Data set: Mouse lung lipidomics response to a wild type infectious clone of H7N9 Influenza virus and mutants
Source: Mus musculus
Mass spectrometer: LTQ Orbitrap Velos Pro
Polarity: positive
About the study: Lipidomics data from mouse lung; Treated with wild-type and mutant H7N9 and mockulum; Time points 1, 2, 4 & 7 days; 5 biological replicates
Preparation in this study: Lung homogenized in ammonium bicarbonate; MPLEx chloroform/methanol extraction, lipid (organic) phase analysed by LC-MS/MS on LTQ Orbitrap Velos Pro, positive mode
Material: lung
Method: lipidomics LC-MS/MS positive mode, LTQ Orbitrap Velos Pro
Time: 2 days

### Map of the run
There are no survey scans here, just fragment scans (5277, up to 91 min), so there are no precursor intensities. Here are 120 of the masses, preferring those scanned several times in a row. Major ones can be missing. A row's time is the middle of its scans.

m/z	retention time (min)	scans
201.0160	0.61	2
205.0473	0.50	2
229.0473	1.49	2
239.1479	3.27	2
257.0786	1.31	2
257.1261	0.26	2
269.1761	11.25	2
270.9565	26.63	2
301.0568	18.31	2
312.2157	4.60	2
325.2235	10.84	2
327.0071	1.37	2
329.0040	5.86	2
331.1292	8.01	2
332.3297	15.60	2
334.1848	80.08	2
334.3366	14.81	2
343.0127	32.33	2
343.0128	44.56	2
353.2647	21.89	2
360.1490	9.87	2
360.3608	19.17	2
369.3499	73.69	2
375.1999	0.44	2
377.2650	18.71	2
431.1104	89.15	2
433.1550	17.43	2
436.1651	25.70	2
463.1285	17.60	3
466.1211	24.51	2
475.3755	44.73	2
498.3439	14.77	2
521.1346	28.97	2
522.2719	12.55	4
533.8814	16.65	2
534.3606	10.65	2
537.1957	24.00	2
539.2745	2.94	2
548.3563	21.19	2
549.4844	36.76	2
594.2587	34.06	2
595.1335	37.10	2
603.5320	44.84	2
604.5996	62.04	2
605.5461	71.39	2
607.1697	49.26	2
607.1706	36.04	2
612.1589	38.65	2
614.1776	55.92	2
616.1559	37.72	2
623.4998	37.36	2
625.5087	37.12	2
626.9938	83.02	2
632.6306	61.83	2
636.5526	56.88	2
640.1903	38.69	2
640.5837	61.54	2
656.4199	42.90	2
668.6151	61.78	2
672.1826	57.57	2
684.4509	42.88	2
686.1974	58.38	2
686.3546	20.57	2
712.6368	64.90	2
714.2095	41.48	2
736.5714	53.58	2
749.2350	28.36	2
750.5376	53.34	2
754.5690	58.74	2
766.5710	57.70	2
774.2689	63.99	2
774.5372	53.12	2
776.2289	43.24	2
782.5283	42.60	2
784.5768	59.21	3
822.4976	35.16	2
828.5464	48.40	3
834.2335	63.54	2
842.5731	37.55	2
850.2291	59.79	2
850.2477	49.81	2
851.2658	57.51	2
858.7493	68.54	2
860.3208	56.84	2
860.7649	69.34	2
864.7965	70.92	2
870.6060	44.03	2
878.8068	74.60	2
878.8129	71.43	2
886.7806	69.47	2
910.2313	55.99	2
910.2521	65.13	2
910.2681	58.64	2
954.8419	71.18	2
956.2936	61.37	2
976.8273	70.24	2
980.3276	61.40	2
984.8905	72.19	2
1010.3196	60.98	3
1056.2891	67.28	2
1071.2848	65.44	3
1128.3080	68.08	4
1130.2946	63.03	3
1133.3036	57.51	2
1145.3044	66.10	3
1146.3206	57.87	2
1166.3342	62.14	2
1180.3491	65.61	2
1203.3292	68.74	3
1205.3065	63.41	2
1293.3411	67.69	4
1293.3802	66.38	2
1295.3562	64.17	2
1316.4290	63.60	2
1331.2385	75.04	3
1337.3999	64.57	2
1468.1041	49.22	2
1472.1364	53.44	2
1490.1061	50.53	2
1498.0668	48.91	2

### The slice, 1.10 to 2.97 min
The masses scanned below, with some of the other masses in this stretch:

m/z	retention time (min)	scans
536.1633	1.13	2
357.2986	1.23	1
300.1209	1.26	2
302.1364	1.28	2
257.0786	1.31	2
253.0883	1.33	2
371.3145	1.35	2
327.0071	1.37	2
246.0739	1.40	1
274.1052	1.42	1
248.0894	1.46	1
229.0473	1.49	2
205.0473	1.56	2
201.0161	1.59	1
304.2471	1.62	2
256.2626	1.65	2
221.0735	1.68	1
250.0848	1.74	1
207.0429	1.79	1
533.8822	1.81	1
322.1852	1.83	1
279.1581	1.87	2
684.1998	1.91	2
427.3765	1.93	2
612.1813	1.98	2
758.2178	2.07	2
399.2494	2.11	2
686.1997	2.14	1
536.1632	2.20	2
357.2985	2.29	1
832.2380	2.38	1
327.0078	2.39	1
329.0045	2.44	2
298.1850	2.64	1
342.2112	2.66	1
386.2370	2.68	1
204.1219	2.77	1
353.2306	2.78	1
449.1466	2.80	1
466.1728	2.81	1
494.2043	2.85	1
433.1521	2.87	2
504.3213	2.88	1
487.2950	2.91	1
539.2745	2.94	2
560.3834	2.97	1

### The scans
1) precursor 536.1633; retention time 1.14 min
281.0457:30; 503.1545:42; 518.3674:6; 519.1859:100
Reads as siloxane background ion. This scan alone may not settle the call. (p = 0.93)

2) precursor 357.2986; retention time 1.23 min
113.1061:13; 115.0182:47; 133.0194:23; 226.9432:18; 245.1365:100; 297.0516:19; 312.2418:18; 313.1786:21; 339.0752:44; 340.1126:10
Losses from the precursor: C2H7N to 312.2418. By mass alone: 113.1061 C6H13N2+.

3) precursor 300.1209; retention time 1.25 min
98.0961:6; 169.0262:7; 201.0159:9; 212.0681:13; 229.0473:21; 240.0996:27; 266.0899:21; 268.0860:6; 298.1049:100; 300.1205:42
Losses from the precursor: C2H4O2 to 240.0996. Ranked ion formulas (unconfirmed): C17H18NO4+, score 0.90. The first would be C17H17NO4 as [M+H]+. If C17H18NO4+: peaks explained: 240.0996 C15H14NO2+, 229.0473 C13H9O4+, 98.0961 C6H12N+.

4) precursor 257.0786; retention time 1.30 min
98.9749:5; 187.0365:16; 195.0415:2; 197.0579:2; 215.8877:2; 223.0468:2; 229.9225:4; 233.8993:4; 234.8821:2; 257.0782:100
Losses from the precursor: C2H4O2 to 197.0579. Ranked ion formulas (unconfirmed): C10H14ClN4O2+, score 0.28.

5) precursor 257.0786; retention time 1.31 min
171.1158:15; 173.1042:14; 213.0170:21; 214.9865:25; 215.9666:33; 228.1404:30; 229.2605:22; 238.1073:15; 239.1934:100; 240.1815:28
No confident match or formula.

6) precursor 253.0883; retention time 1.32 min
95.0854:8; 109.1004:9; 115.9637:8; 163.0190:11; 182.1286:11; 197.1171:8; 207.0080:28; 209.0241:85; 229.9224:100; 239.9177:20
By mass alone: 109.1004 C8H13+, 95.0854 C7H11+.

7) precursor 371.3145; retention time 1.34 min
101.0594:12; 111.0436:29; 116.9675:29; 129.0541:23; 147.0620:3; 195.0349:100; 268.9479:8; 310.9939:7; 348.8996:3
The ion is C22H43O4+. Some main peaks are unassigned, so the spectrum may be mixed.

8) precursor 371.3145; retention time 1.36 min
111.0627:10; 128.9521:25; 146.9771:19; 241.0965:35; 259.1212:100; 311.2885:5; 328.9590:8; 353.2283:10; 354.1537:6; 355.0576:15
The ion is C22H43O4+. This scan alone may not settle the call. Some main peaks are unassigned, so the spectrum may be mixed.

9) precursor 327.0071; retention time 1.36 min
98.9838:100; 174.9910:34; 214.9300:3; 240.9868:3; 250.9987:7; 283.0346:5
Best ion formula, uncertain: C9H19Cl3O4P+. (p = 0.80).
Chance of each structure for C9H18Cl3O4P [M+H]+:
  Tris(2-chloropropyl) phosphate, CC(Cl)COP(=O)(OCC(C)Cl)OCC(C)Cl (0.19)
  Tris(1-chloro-2-propyl)phosphate, CC(CCl)OP(=O)(OC(C)CCl)OC(C)CCl (0.17)
  bis(1-chloropropan-2-yl) 2-chloropropyl phosphate, CC(Cl)COP(=O)(OC(C)CCl)OC(C)CCl (0.06)
  1-chloropropan-2-yl bis(2-chloropropyl) phosphate, CC(Cl)COP(=O)(OCC(C)Cl)OC(C)CCl (0.04)
  Tris(3-chloropropyl) phosphate, O=P(OCCCCl)(OCCCCl)OCCCCl (0.04)
  something else (0.50)

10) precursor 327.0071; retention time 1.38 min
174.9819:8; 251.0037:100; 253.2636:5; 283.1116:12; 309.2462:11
Best ion formula, uncertain: C9H19Cl3O4P+. This scan alone may not settle the call. Some main peaks are unassigned, so the spectrum may be mixed.

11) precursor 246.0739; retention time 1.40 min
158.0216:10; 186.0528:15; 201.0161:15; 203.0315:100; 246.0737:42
Losses from the precursor: C2H7N to 201.0161, C2H4O2 to 186.0528.

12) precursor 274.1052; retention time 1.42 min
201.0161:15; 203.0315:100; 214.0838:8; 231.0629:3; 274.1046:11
No confident match or formula.

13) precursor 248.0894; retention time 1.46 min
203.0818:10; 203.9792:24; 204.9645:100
Best ion formula, uncertain: C12H11N5Na+. Some main peaks are unassigned, so the spectrum may be mixed.

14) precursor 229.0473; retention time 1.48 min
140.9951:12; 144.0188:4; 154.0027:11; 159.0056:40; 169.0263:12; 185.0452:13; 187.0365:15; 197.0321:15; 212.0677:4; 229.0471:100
Likely nickel adduct ion: NiC8H15N2O2+. (p = 0.63)

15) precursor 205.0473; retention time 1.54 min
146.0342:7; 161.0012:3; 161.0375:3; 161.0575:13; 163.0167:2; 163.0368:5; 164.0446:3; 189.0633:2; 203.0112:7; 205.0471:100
Losses from the precursor: C2H2O to 163.0368, CO2 to 161.0575.

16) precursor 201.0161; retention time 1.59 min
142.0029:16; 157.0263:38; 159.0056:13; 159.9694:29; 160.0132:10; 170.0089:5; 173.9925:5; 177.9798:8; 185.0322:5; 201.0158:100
Losses from the precursor: C2H2O to 159.0056, CO2 to 157.0263.

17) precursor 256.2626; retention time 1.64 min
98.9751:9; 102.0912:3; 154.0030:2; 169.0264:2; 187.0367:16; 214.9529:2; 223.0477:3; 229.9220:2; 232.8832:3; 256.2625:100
By mass alone: 102.0912 C5H12NO+.

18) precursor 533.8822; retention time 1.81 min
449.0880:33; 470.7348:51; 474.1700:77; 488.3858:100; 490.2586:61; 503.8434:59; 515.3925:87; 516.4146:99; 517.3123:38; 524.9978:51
Reads as inorganic or metal-containing ion. This scan alone may not settle the call. (p = 0.69)

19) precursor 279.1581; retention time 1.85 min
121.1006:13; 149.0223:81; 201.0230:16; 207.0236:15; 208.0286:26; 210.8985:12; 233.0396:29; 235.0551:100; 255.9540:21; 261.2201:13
Best ion formula, uncertain: C16H23O4+. This scan alone may not settle the call.

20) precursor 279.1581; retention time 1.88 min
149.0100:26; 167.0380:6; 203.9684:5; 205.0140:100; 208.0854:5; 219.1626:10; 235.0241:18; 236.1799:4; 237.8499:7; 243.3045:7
Best ion formula, uncertain: C16H23O4+. This scan alone may not settle the call. Some main peaks are unassigned, so the spectrum may be mixed.

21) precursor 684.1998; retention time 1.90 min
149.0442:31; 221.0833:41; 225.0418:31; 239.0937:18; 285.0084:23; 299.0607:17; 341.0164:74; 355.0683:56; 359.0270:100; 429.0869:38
Reads as siloxane background ion. (p = 0.95)

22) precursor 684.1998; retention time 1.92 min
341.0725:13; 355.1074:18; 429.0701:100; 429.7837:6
Reads as siloxane background ion. This scan alone may not settle the call. (p = 0.93)

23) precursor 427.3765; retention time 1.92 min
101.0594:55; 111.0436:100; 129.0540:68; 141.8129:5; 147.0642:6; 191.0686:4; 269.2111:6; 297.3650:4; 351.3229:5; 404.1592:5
C26H51O4+; most likely C26H50O4 as [M+H]+. No structure assigned. (p = 0.99). Likely class: Fatty Acyls.
Assigned peaks:
  101.0594: C5H9O2+
  111.0436: C6H7O2+
  129.0540: C6H9O3+
  147.0642: C6H11O4+
  269.2111: C16H29O3+
  351.3229: C23H43O2+
Chance of each structure for C26H50O4 [M+H]+:
  bis(8-methylnonyl) hexanedioate, CC(C)CCCCCCCOC(=O)CCCCC(=O)OCCCCCCCC(C)C (0.21)
  didecyl hexanedioate, CCCCCCCCCCOC(=O)CCCCC(=O)OCCCCCCCCCC (0.08)
  bis(5-methyl-2-propan-2-ylhexyl) hexanedioate, CC(C)CCC(COC(=O)CCCCC(=O)OCC(CCC(C)C)C(C)C)C(C)C (0.03)
  something else (0.68)

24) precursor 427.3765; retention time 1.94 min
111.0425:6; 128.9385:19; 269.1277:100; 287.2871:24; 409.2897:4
The ion is C26H51O4+. This scan alone may not settle the call. Some main peaks are unassigned, so the spectrum may be mixed.

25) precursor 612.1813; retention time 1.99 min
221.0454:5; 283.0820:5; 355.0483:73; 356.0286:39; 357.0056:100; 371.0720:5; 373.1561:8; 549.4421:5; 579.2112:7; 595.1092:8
Reads as siloxane background ion. This scan alone may not settle the call. (p = 0.92)

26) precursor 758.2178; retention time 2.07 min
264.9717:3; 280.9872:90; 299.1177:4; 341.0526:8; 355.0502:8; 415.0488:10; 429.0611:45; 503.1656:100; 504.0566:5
Reads as siloxane background ion. This scan alone may not settle the call. (p = 0.93)

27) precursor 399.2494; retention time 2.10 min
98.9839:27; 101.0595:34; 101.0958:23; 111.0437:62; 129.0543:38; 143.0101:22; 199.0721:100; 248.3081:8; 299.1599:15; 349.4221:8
By mass alone: 129.0543 C6H9O3+, 101.0958 C6H13O+, 101.0595 C5H9O2+. Ranked ion formulas (unconfirmed): C18H40O7P+, score 0.42. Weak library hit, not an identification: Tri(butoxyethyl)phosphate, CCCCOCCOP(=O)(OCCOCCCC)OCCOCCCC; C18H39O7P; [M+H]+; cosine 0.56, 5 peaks.

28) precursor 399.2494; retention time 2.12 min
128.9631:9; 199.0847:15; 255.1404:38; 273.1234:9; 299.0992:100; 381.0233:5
Best ion formula, uncertain: C18H40O7P+. This scan alone may not settle the call. Some main peaks are unassigned, so the spectrum may be mixed.

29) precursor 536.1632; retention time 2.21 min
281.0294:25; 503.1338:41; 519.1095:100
Reads as siloxane background ion. This scan alone may not settle the call. (p = 0.93)

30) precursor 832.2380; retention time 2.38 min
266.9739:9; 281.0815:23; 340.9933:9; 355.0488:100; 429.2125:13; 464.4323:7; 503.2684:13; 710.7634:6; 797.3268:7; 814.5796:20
Reads as siloxane background ion. This scan alone may not settle the call. (p = 0.93)

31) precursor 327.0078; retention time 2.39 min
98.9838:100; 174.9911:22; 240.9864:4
Best ion formula, uncertain: C9H19Cl3O4P+. (p = 0.80).
Chance of each structure for C9H18Cl3O4P [M+H]+:
  Tris(2-chloropropyl) phosphate, CC(Cl)COP(=O)(OCC(C)Cl)OCC(C)Cl (0.22)
  Tris(1-chloro-2-propyl)phosphate, CC(CCl)OP(=O)(OC(C)CCl)OC(C)CCl (0.17)
  bis(1-chloropropan-2-yl) 2-chloropropyl phosphate, CC(Cl)COP(=O)(OC(C)CCl)OC(C)CCl (0.06)
  1-chloropropan-2-yl bis(2-chloropropyl) phosphate, CC(Cl)COP(=O)(OCC(C)Cl)OC(C)CCl (0.04)
  Tris(3-chloropropyl) phosphate, O=P(OCCCCl)(OCCCCl)OCCCCl (0.04)
  something else (0.47)

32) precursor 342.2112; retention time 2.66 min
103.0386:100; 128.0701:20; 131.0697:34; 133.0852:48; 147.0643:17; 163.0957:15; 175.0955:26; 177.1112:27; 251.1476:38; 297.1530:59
Losses from the precursor: C2H7N to 297.1530, C3H9NO2 to 251.1476. Ranked ion formulas (unconfirmed): C14H32NO8+, score 0.63. If C14H32NO8+: assigned product ions: 297.1530 C12H25O8+, 251.1476 C11H23O6+, 177.1112 C8H17O4+, 175.0955 C8H15O4+, 163.0957 C7H15O4+, 147.0643 C6H11O4+, 133.0852 C6H13O3+, 131.0697 C6H11O3+, 103.0386 C4H7O3+.

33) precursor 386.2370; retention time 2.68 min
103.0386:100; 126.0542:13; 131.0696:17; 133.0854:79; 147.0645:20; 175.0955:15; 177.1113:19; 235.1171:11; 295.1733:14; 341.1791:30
Best ion formula, uncertain: C16H36NO9+. (p = 0.75).
Assigned peaks:
  103.0386: C4H7O3+
  131.0696: C6H11O3+
  133.0854: C6H13O3+
  147.0645: C6H11O4+
  175.0955: C8H15O4+
  177.1113: C8H17O4+
  295.1733: C13H27O7+
  341.1791: C14H29O9+

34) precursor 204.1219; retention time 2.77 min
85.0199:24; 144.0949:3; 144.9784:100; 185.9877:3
Best ion formula, uncertain: C9H18NO4+. Some main peaks are unassigned, so the spectrum may be mixed.

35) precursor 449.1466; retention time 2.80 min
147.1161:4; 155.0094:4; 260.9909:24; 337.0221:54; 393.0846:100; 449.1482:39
C19H31O8P2+; most likely C19H30O8P2 as [M+H]+. No structure assigned. (p = 0.71).
Assigned peaks:
  147.1161: C11H15+
  155.0094: C3H8O5P+
  260.9909: C5H11O8P2+
  337.0221: C11H15O8P2+
  393.0846: C15H23O8P2+
  449.1482: C19H31O8P2+ precursor
Chance of each structure for C19H30O8P2 [M+H]+:
  CC(C)(C)c1ccc(OP2(=O)OCC3(COP(=O)(O)OC3)CO2)c(C(C)(C)C)c1 (0.51)
  something else (0.49)

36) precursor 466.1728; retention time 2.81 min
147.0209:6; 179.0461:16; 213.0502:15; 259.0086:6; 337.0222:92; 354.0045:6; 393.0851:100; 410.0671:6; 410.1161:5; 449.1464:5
Appears at about the same time as scan 35, and the two masses fit one molecule, C19H30O8P2, as [M+H]+ there and [M+NH4]+ here. That would make the ion C19H34NO8P2+.
Assigned peaks:
  147.0209: C5H8O3P+
  179.0461: C6H12O4P+
  337.0222: C11H15O8P2+
  393.0851: C15H23O8P2+
  449.1464: C19H31O8P2+

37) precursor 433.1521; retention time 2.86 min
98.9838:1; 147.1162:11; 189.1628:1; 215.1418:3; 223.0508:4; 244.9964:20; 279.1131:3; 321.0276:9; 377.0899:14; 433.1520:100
Losses from the precursor: C4H8 to 377.0899. By mass alone: 147.1162 C11H15+. Ranked ion formulas (unconfirmed): C19H31O7P2+, score 0.32.

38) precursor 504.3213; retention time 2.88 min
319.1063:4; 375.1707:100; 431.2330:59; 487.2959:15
Best ion formula, uncertain: C29H47NO4P+. (p = 0.59).
Assigned peaks:
  375.1707: C21H28O4P+
  431.2330: C25H36O4P+
  487.2959: C29H44O4P+
Chance of each structure for C29H43O4P [M+NH4]+:
  CC(C)(C)c1cc2c(c(C(C)(C)C)c1)OP(=O)(O)Oc1c(cc(C(C)(C)C)cc1C(C)(C)C)C2 (0.29)
  something else (0.71)

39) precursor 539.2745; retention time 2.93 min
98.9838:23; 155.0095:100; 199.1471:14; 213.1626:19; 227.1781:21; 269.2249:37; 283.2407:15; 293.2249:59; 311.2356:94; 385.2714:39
Best ion formula, uncertain: C28H44O8P+. This ion alone may not settle the call. (p = 0.58).
Assigned peaks:
  98.9838: H4O4P+
  155.0095: C3H8O5P+
  199.1471: C15H19+
  213.1626: C16H21+
  227.1781: C17H23+
  269.2249: C20H29+
  283.2407: C21H31+
  293.2249: C22H29+
  311.2356: C22H31O+

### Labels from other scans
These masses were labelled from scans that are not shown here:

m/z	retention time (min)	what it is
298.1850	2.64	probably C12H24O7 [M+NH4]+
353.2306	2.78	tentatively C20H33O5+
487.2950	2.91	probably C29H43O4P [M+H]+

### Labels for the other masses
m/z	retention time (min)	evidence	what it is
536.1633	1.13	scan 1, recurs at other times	probably a siloxane background ion (perhaps background, or a peak's tail)
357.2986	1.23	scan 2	no label
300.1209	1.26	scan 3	no label
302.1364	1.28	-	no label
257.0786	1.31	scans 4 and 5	no label
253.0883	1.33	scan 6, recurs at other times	no label (perhaps background, or a peak's tail)
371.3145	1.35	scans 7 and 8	probably C22H43O4+ (the spectrum may be mixed)
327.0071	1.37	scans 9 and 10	tentatively C9H19Cl3O4P+
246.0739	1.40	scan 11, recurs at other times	no label (perhaps background, or a peak's tail)
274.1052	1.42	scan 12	no label
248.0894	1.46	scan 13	tentatively C12H11N5Na+ (the spectrum may be mixed)
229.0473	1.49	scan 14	probably a nickel adduct ion
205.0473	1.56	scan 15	no label
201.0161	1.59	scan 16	no label
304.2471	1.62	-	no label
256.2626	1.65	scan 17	no label
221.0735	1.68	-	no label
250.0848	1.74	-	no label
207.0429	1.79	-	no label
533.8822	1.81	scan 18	probably an inorganic or metal-containing ion
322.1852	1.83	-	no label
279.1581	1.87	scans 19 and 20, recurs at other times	tentatively C16H23O4+ (perhaps background, or a peak's tail)
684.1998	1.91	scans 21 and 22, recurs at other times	probably a siloxane background ion (perhaps background, or a peak's tail)
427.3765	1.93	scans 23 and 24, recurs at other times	probably C26H50O4 [M+H]+ (perhaps background, or a peak's tail)
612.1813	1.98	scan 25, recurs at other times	probably a siloxane background ion (perhaps background, or a peak's tail)
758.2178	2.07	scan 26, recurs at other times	probably a siloxane background ion (perhaps background, or a peak's tail)
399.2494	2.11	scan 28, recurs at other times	tentatively C18H40O7P+ (the spectrum may be mixed) (perhaps background, or a peak's tail)
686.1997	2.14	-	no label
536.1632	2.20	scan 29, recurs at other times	probably a siloxane background ion (perhaps background, or a peak's tail)
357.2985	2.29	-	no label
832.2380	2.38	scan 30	probably a siloxane background ion
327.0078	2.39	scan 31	tentatively C9H19Cl3O4P+
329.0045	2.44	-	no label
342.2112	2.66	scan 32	no label
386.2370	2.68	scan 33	tentatively C16H36NO9+
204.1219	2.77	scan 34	tentatively C9H18NO4+ (the spectrum may be mixed)
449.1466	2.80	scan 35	probably C19H30O8P2 [M+H]+
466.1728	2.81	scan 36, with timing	probably [M+NH4]+ of the molecule that gives 449.1466 (C19H30O8P2)
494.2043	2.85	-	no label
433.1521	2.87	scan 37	no label
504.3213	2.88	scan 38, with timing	probably [M+NH4]+ of the molecule that gives 487.2950 (C29H43O4P)
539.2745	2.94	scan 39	tentatively C28H44O8P+
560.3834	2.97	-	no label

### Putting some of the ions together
- At 2.80 min, 2 masses probably come from one molecule, C19H30O8P2: 449.1466 [M+H]+ and 466.1728 [M+NH4]+.
- At 2.91 min, 2 masses probably come from one molecule, C29H43O4P: 487.2950 [M+H]+ and 504.3213 [M+NH4]+.